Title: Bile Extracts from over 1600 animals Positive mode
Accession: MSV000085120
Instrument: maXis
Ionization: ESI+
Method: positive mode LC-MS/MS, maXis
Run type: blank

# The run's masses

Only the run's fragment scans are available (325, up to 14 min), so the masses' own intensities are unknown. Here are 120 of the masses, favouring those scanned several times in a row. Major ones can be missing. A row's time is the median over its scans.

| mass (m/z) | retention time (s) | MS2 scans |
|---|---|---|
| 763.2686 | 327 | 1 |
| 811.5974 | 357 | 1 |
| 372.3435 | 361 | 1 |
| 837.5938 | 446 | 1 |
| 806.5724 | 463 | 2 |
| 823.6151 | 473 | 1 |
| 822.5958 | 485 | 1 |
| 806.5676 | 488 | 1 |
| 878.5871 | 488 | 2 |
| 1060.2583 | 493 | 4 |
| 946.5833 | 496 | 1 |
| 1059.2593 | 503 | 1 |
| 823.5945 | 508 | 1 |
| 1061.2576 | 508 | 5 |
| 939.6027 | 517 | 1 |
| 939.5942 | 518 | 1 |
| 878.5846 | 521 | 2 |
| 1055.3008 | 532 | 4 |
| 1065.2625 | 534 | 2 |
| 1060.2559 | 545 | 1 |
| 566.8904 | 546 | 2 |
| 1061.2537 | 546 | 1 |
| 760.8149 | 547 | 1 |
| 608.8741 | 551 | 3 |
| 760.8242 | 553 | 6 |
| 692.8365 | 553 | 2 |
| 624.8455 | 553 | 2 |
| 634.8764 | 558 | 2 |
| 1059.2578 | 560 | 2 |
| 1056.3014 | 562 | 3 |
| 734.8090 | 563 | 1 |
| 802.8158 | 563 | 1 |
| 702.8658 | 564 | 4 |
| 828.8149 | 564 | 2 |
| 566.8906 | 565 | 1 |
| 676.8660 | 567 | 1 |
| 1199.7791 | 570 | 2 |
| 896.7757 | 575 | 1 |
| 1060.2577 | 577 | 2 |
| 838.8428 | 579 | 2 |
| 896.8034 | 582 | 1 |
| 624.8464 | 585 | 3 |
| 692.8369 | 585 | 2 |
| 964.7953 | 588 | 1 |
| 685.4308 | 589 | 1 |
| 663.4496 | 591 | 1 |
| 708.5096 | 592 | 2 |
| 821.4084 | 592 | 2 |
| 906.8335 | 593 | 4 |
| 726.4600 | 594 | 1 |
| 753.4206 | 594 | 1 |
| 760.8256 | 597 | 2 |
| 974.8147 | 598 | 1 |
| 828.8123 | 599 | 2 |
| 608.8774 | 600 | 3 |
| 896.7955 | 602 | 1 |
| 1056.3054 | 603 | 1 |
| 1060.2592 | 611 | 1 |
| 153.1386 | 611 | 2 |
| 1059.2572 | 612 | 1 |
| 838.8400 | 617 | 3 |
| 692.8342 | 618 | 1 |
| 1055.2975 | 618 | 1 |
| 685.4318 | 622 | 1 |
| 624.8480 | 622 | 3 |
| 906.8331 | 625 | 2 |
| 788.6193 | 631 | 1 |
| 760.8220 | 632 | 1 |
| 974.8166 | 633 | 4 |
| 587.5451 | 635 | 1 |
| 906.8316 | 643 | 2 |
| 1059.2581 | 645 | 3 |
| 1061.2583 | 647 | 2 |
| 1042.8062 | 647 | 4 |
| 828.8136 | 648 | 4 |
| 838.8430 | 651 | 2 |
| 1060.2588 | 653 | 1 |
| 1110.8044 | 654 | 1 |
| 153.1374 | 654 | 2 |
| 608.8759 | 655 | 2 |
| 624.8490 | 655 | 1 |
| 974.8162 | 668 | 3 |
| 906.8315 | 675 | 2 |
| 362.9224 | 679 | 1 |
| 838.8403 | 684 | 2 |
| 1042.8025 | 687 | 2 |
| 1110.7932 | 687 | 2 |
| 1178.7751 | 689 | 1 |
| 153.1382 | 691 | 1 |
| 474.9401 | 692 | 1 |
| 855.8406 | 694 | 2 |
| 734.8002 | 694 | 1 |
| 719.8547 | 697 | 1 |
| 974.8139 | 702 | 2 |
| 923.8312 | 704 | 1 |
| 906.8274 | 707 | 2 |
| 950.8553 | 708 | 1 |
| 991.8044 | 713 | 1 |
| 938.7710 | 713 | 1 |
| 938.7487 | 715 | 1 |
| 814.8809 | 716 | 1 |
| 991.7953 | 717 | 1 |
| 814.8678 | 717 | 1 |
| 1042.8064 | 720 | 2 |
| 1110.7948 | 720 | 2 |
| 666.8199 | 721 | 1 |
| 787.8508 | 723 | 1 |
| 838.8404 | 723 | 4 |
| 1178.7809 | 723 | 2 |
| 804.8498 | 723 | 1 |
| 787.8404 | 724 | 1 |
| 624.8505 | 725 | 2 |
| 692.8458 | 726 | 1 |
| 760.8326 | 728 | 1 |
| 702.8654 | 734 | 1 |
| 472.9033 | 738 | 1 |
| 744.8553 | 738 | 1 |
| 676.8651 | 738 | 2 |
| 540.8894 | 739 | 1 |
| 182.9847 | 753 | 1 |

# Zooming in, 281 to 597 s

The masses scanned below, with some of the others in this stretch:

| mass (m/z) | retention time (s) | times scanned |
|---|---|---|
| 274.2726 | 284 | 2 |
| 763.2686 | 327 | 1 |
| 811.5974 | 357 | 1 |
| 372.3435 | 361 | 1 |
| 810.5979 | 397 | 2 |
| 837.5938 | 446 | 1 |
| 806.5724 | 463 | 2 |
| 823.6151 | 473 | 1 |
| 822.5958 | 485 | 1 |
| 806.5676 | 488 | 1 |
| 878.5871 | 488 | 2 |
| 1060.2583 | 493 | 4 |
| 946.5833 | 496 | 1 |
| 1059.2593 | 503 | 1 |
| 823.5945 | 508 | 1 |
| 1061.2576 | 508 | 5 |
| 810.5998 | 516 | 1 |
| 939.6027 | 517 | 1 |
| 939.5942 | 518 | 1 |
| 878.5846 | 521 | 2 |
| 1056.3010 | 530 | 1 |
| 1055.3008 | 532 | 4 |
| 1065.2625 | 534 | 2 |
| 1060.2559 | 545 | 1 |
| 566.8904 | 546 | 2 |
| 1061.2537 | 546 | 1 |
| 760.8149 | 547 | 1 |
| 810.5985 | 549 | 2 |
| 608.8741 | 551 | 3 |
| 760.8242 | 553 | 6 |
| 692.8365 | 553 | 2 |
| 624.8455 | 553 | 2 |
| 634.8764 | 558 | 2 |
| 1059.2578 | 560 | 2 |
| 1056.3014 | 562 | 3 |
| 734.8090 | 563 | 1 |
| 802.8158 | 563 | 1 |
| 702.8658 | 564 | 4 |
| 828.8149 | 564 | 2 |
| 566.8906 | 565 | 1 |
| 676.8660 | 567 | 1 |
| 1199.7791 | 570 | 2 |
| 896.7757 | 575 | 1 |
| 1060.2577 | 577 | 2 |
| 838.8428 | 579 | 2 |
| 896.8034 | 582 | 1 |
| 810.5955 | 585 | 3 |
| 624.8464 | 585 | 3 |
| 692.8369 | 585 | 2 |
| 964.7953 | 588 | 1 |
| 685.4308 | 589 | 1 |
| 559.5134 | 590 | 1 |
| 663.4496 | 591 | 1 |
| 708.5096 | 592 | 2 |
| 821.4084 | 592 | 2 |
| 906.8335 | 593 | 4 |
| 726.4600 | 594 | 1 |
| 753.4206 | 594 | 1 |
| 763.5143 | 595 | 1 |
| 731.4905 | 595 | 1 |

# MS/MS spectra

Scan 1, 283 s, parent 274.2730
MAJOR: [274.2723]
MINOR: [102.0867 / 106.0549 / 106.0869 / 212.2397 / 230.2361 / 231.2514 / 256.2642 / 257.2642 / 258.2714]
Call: Ion formula C16H36NO2+; adduct and structure open. A better scan would help confirm this. (p = 0.97).
Fragment ions: 106.0869 = C4H12NO2+ | 256.2642 = C16H34NO+ (H2O lost) | 274.2723 = C16H36NO2+ (precursor)

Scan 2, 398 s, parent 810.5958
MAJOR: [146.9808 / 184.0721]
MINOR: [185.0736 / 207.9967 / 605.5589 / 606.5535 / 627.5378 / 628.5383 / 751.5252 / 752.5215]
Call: C46H85NO8P+; most likely C46H84NO8P as [M+H]+. No structure assigned. (p = 0.89). Likely class: Glycerophospholipids. A better scan would help confirm this.
Fragment ions: 184.0721 = C5H15NO4P+ | 606.5535 = C35H77NO4P+ | 627.5378 = C41H71O4+ | 751.5252 = C43H76O8P+ (C3H9N lost) | 752.5215 = C42H75NO8P+ (C4H10 lost)

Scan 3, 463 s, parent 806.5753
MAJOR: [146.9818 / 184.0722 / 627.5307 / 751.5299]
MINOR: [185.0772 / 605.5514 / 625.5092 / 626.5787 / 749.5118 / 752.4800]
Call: C46H81NO8P+; most likely C46H80NO8P as [M+H]+. No structure assigned. (p = 0.84). Likely class: Glycerophospholipids.
Fragment ions: 184.0722 = C5H15NO4P+ | 605.5514 = C39H73O4+ | 749.5118 = C43H74O8P+ (C3H7N lost) | 751.5299 = C43H76O8P+ (C3H5N lost)

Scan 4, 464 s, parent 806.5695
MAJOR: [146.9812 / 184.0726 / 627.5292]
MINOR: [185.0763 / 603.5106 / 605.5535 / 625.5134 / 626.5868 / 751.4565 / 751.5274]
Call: C46H81NO8P+; most likely C46H80NO8P as [M+H]+. No structure assigned. (p = 0.84). Likely class: Glycerophospholipids.
Fragment ions: 184.0726 = C5H15NO4P+ | 605.5535 = C39H73O4+ | 626.5868 = C42H76NO2+ | 751.5274 = C43H76O8P+ (C3H5N lost)

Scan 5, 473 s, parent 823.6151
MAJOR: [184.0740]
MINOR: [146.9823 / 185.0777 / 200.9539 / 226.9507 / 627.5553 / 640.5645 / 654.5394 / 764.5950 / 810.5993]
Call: A weak lead: PS 37:0, C43H84NO10P, [M+NH4]+. (p = 0.50).
Fragment ions: 640.5645 = C42H74NO3+

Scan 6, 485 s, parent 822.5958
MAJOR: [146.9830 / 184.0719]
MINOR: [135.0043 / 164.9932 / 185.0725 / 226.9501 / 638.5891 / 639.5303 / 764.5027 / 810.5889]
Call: Ion formula probably C47H85NO8P+.
Fragment ions: 146.9830 = C4H4O4P+ | 164.9932 = C4H6O5P+ | 184.0719 = C5H15NO4P+ | 638.5891 = C43H76NO2+

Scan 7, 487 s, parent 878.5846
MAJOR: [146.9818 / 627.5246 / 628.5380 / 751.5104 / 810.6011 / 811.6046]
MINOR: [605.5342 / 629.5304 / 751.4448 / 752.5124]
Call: Ion formula probably C47H86NNaO10P+. This ion alone may not settle the call. (p = 0.58).
Fragment ions: 146.9818 = C2H5NaO4P+ | 751.4448 = C39H69NaO10P+

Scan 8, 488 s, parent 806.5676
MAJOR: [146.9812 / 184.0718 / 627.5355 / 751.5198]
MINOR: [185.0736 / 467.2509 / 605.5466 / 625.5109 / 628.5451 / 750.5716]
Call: A weak lead: PC 38:6, C46H80NO8P, [M+H]+. (p = 0.59).
Fragment ions: 184.0718 = C5H15NO4P+ | 627.5355 = C41H71O4+ | 750.5716 = C44H81NO6P+ (C2O2 lost) | 751.5198 = C43H76O8P+ (C3H5N lost)

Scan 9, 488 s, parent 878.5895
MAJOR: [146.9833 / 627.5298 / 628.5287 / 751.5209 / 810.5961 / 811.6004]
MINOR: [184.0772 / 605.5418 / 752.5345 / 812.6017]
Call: Ion formula probably C47H86NNaO10P+. This ion alone may not settle the call. (p = 0.67).
Fragment ions: 146.9833 = C4H4O4P+

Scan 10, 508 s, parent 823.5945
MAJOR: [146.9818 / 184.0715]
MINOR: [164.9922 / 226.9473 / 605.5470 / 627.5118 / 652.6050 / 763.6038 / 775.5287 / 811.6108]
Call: C46H84N2O8P+; most likely C46H80NO8P as [M+NH4]+. No structure assigned. (p = 0.79).
Fragment ions: 184.0715 = C5H15NO4P+ | 652.6050 = C44H78NO2+

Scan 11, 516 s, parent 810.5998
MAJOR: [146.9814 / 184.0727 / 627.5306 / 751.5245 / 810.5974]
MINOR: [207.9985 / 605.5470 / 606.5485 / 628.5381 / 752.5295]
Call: Ion formula probably C46H85NO8P+. (p = 0.89). Likely class: Glycerophospholipids. A better scan would help confirm this.
Fragment ions: 184.0727 = C5H15NO4P+ | 207.9985 = C5H7NO6P+ | 751.5245 = C43H76O8P+ (C3H9N lost) | 810.5974 = C46H85NO8P+ (precursor)

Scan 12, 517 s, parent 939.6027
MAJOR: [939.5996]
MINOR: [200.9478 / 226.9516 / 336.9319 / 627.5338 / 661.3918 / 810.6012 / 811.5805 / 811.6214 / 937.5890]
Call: Ion formula probably C51H88O13P+. A better scan would help confirm this.

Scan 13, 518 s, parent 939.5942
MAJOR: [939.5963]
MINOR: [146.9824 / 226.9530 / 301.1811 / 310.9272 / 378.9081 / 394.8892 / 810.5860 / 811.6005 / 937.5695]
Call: Ion formula probably C51H88O13P+. A better scan would help confirm this.

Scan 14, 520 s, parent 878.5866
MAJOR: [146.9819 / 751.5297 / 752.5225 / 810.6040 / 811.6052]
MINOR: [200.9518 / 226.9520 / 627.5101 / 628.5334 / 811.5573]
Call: Ion formula probably C47H86NNaO10P+. This ion alone may not settle the call. (p = 0.76).
Fragment ions: 146.9819 = C2H5NaO4P+

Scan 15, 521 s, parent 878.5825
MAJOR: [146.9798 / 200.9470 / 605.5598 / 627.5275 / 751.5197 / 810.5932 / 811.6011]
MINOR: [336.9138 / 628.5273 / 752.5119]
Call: Ion formula probably C47H86NNaO10P+. This ion alone may not settle the call. (p = 0.81)

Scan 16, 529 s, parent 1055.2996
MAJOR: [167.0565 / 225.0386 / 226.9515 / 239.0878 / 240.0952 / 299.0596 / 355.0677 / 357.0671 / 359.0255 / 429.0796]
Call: Likely siloxane background ion. A better scan would help confirm this. (p = 0.93)

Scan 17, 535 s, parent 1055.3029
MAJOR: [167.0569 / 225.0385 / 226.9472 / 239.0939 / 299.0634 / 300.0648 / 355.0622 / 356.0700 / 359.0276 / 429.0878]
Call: Likely siloxane background ion. (p = 0.95)

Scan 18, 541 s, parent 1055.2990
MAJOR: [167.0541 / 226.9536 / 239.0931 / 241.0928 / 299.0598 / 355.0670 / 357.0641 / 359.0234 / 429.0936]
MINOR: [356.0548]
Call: Likely siloxane background ion. (p = 0.95)

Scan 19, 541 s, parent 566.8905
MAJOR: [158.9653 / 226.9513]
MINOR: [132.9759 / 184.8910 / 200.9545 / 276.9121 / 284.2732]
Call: Likely salt cluster ion. (p = 0.80)

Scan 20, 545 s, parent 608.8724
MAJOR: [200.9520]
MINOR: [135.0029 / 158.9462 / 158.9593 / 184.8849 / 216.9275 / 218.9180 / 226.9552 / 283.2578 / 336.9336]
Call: Likely inorganic or metal-containing ion. (p = 0.80)

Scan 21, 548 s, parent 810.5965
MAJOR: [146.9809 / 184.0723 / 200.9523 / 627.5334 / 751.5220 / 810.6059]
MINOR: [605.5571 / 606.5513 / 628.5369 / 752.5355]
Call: Ion formula probably C46H85NO8P+. (p = 0.90). Likely class: Glycerophospholipids. A better scan would help confirm this.
Fragment ions: 184.0723 = C5H15NO4P+ | 605.5571 = C36H78O4P+ | 627.5334 = C41H71O4+ | 751.5220 = C43H76O8P+ (C3H9N lost) | 810.6059 = C46H85NO8P+ (precursor)

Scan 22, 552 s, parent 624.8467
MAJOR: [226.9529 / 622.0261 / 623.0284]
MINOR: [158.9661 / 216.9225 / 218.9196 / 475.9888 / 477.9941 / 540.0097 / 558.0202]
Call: Likely inorganic or metal-containing ion. A better scan would help confirm this. (p = 0.78)

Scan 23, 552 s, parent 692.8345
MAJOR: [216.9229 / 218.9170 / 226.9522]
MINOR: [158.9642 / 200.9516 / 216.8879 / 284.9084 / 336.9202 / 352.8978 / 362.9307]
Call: Likely inorganic or metal-containing ion. (p = 0.80)

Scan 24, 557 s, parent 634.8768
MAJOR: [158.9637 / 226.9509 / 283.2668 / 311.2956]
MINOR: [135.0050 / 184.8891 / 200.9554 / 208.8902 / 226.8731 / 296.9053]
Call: Likely salt cluster ion. (p = 0.80)

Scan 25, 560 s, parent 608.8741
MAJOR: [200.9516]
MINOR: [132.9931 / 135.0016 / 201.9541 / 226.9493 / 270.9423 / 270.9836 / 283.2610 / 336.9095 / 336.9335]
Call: Likely inorganic or metal-containing ion. (p = 0.80)

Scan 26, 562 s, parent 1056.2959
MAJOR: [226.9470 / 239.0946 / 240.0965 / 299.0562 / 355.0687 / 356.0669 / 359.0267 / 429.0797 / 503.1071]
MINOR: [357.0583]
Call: Likely siloxane background ion. (p = 0.95)

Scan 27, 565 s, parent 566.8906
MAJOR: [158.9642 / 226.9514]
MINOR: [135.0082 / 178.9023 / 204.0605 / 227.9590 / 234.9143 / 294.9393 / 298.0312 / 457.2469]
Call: Likely salt cluster ion. (p = 0.80)

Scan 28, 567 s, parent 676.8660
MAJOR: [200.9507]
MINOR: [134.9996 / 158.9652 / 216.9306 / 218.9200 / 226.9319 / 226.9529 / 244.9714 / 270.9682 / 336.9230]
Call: Likely inorganic or metal-containing ion. (p = 0.80)

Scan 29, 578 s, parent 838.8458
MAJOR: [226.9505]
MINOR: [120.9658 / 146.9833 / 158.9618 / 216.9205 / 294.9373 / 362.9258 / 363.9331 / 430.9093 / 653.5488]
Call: Likely salt cluster ion: C12H8O20F6Na11+. (p = 0.89)

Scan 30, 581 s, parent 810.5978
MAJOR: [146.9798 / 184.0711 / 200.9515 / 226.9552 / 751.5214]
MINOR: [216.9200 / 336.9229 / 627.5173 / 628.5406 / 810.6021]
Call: Ion formula probably C46H85NO8P+.

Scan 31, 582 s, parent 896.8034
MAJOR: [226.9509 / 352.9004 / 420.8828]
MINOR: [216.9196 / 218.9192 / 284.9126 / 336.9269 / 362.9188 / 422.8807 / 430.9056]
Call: Likely salt cluster ion: C12H12O24ClNa14+. (p = 0.59)

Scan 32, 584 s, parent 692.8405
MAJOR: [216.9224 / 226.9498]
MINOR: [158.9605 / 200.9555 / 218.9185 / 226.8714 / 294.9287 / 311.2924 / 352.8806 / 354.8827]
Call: Likely inorganic or metal-containing ion. (p = 0.80)

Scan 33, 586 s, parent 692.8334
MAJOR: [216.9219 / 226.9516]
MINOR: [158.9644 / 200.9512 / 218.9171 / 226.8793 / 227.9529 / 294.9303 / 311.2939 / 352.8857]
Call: Likely inorganic or metal-containing ion. (p = 0.80)

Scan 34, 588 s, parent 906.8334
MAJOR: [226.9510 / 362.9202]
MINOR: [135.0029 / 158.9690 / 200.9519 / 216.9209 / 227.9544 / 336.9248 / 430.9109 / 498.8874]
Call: Likely salt cluster ion: C13H9O22F6Na12+. A better scan would help confirm this. (p = 0.78)

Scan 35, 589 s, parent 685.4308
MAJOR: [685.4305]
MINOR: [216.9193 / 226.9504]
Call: Ion formula C42H63NaO4P+; adduct and structure open. This ion alone may not settle the call.

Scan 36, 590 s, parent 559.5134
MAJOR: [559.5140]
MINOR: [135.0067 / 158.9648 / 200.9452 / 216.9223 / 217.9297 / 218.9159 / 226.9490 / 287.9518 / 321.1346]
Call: Likely inorganic or metal-containing ion. (p = 0.80)

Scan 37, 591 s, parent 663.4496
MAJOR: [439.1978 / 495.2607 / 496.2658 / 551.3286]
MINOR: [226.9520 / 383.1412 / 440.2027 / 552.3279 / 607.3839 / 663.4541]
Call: C42H64O4P+; most likely C42H63O4P as [M+H]+. No structure assigned. A better scan would help confirm this. (p = 0.86).
Fragment ions: 383.1412 = C22H24O4P+ | 495.2607 = C30H40O4P+ | 551.3286 = C34H48O4P+ | 663.4541 = C42H64O4P+ (precursor)
Structure candidates for C42H63O4P [M+H]+, most likely first: Tris(2,4-di-tert-butylphenyl)phosphate, CC(C)(C)c1ccc(OP(=O)(Oc2ccc(C(C)(C)C)cc2C(C)(C)C)Oc2ccc(C(C)(C)C)cc2C(C)(C)C)c(C(C)(C)C)c1: 33% | tris(2,5-ditert-butylphenyl) phosphate, CC(C)(C)c1ccc(C(C)(C)C)c(OP(=O)(Oc2cc(C(C)(C)C)ccc2C(C)(C)C)Oc2cc(C(C)(C)C)ccc2C(C)(C)C)c1: 5% | tris(2,6-ditert-butylphenyl) phosphate, CC(C)(C)c1cccc(C(C)(C)C)c1OP(=O)(Oc1c(C(C)(C)C)cccc1C(C)(C)C)Oc1c(C(C)(C)C)cccc1C(C)(C)C: 5% | tris(2,3-ditert-butylphenyl) phosphate, CC(C)(C)c1cccc(OP(=O)(Oc2cccc(C(C)(C)C)c2C(C)(C)C)Oc2cccc(C(C)(C)C)c2C(C)(C)C)c1C(C)(C)C: 4% | none of these: 53%

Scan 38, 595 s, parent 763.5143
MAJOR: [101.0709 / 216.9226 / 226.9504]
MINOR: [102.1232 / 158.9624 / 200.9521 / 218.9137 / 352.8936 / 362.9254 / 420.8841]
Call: Ion formula probably C43H73NO8P+. What was isolated is the M+1 isotope of that ion.

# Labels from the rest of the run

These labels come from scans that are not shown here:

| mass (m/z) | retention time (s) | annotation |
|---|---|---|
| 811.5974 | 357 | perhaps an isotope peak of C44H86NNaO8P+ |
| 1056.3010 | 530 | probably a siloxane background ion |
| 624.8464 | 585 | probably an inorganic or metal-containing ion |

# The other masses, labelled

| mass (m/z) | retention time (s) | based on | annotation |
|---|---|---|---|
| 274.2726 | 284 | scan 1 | probably C16H36NO2+ |
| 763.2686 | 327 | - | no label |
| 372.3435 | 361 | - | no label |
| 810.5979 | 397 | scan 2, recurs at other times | probably C46H84NO8P [M+H]+ (perhaps background, or a peak's tail) |
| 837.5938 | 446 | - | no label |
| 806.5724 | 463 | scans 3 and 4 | probably C46H80NO8P [M+H]+ |
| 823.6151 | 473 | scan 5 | tentatively PS 37:0, C43H84NO10P [M+NH4]+ |
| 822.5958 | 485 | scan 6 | tentatively C47H85NO8P+ |
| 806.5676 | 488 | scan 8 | tentatively PC 38:6, C46H80NO8P [M+H]+ |
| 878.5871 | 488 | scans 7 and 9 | tentatively C47H86NNaO10P+ |
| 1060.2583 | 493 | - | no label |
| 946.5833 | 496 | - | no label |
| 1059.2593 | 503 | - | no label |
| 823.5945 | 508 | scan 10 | probably C46H80NO8P [M+NH4]+ |
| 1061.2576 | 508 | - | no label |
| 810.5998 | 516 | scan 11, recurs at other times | tentatively C46H85NO8P+ (perhaps background, or a peak's tail) |
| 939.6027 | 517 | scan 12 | tentatively C51H88O13P+ |
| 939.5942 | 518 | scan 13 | tentatively C51H88O13P+ |
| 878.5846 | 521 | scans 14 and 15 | tentatively C47H86NNaO10P+ |
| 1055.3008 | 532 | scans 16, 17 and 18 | probably a siloxane background ion |
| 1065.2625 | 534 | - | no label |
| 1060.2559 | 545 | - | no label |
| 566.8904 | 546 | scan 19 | probably a salt cluster ion |
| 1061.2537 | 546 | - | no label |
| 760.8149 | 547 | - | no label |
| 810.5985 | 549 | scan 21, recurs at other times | tentatively C46H85NO8P+ (perhaps background, or a peak's tail) |
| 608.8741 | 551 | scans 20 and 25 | probably an inorganic or metal-containing ion |
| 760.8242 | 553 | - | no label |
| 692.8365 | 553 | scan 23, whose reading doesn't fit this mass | no label |
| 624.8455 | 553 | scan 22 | probably an inorganic or metal-containing ion |
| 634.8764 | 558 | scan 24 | probably a salt cluster ion |
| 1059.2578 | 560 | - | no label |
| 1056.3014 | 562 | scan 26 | probably a siloxane background ion |
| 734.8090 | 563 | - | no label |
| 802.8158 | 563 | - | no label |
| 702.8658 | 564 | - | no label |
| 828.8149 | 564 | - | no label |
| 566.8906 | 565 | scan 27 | probably a salt cluster ion |
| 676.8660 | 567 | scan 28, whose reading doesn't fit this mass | no label |
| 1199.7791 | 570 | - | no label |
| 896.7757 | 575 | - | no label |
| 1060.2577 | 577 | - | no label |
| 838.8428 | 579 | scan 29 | probably a salt cluster ion |
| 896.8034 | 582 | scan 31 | probably a salt cluster ion |
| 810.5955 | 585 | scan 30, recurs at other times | tentatively C46H85NO8P+ (perhaps background, or a peak's tail) |
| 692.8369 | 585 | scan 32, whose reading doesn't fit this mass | no label |
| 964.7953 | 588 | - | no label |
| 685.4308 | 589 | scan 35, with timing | probably [M+Na]+ of the molecule that gives 663.4496 (C42H63O4P) |
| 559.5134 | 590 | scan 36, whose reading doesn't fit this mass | no label |
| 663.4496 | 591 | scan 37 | probably C42H63O4P [M+H]+ |
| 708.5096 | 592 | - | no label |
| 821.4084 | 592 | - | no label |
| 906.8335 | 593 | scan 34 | probably a salt cluster ion |
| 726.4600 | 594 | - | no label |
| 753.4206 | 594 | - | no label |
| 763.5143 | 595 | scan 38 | perhaps an isotope peak of C43H73NO8P+ |
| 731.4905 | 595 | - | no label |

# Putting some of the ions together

- At 591 s, 2 masses probably come from one molecule, C42H63O4P: 663.4496 [M+H]+ and 685.4308 [M+Na]+.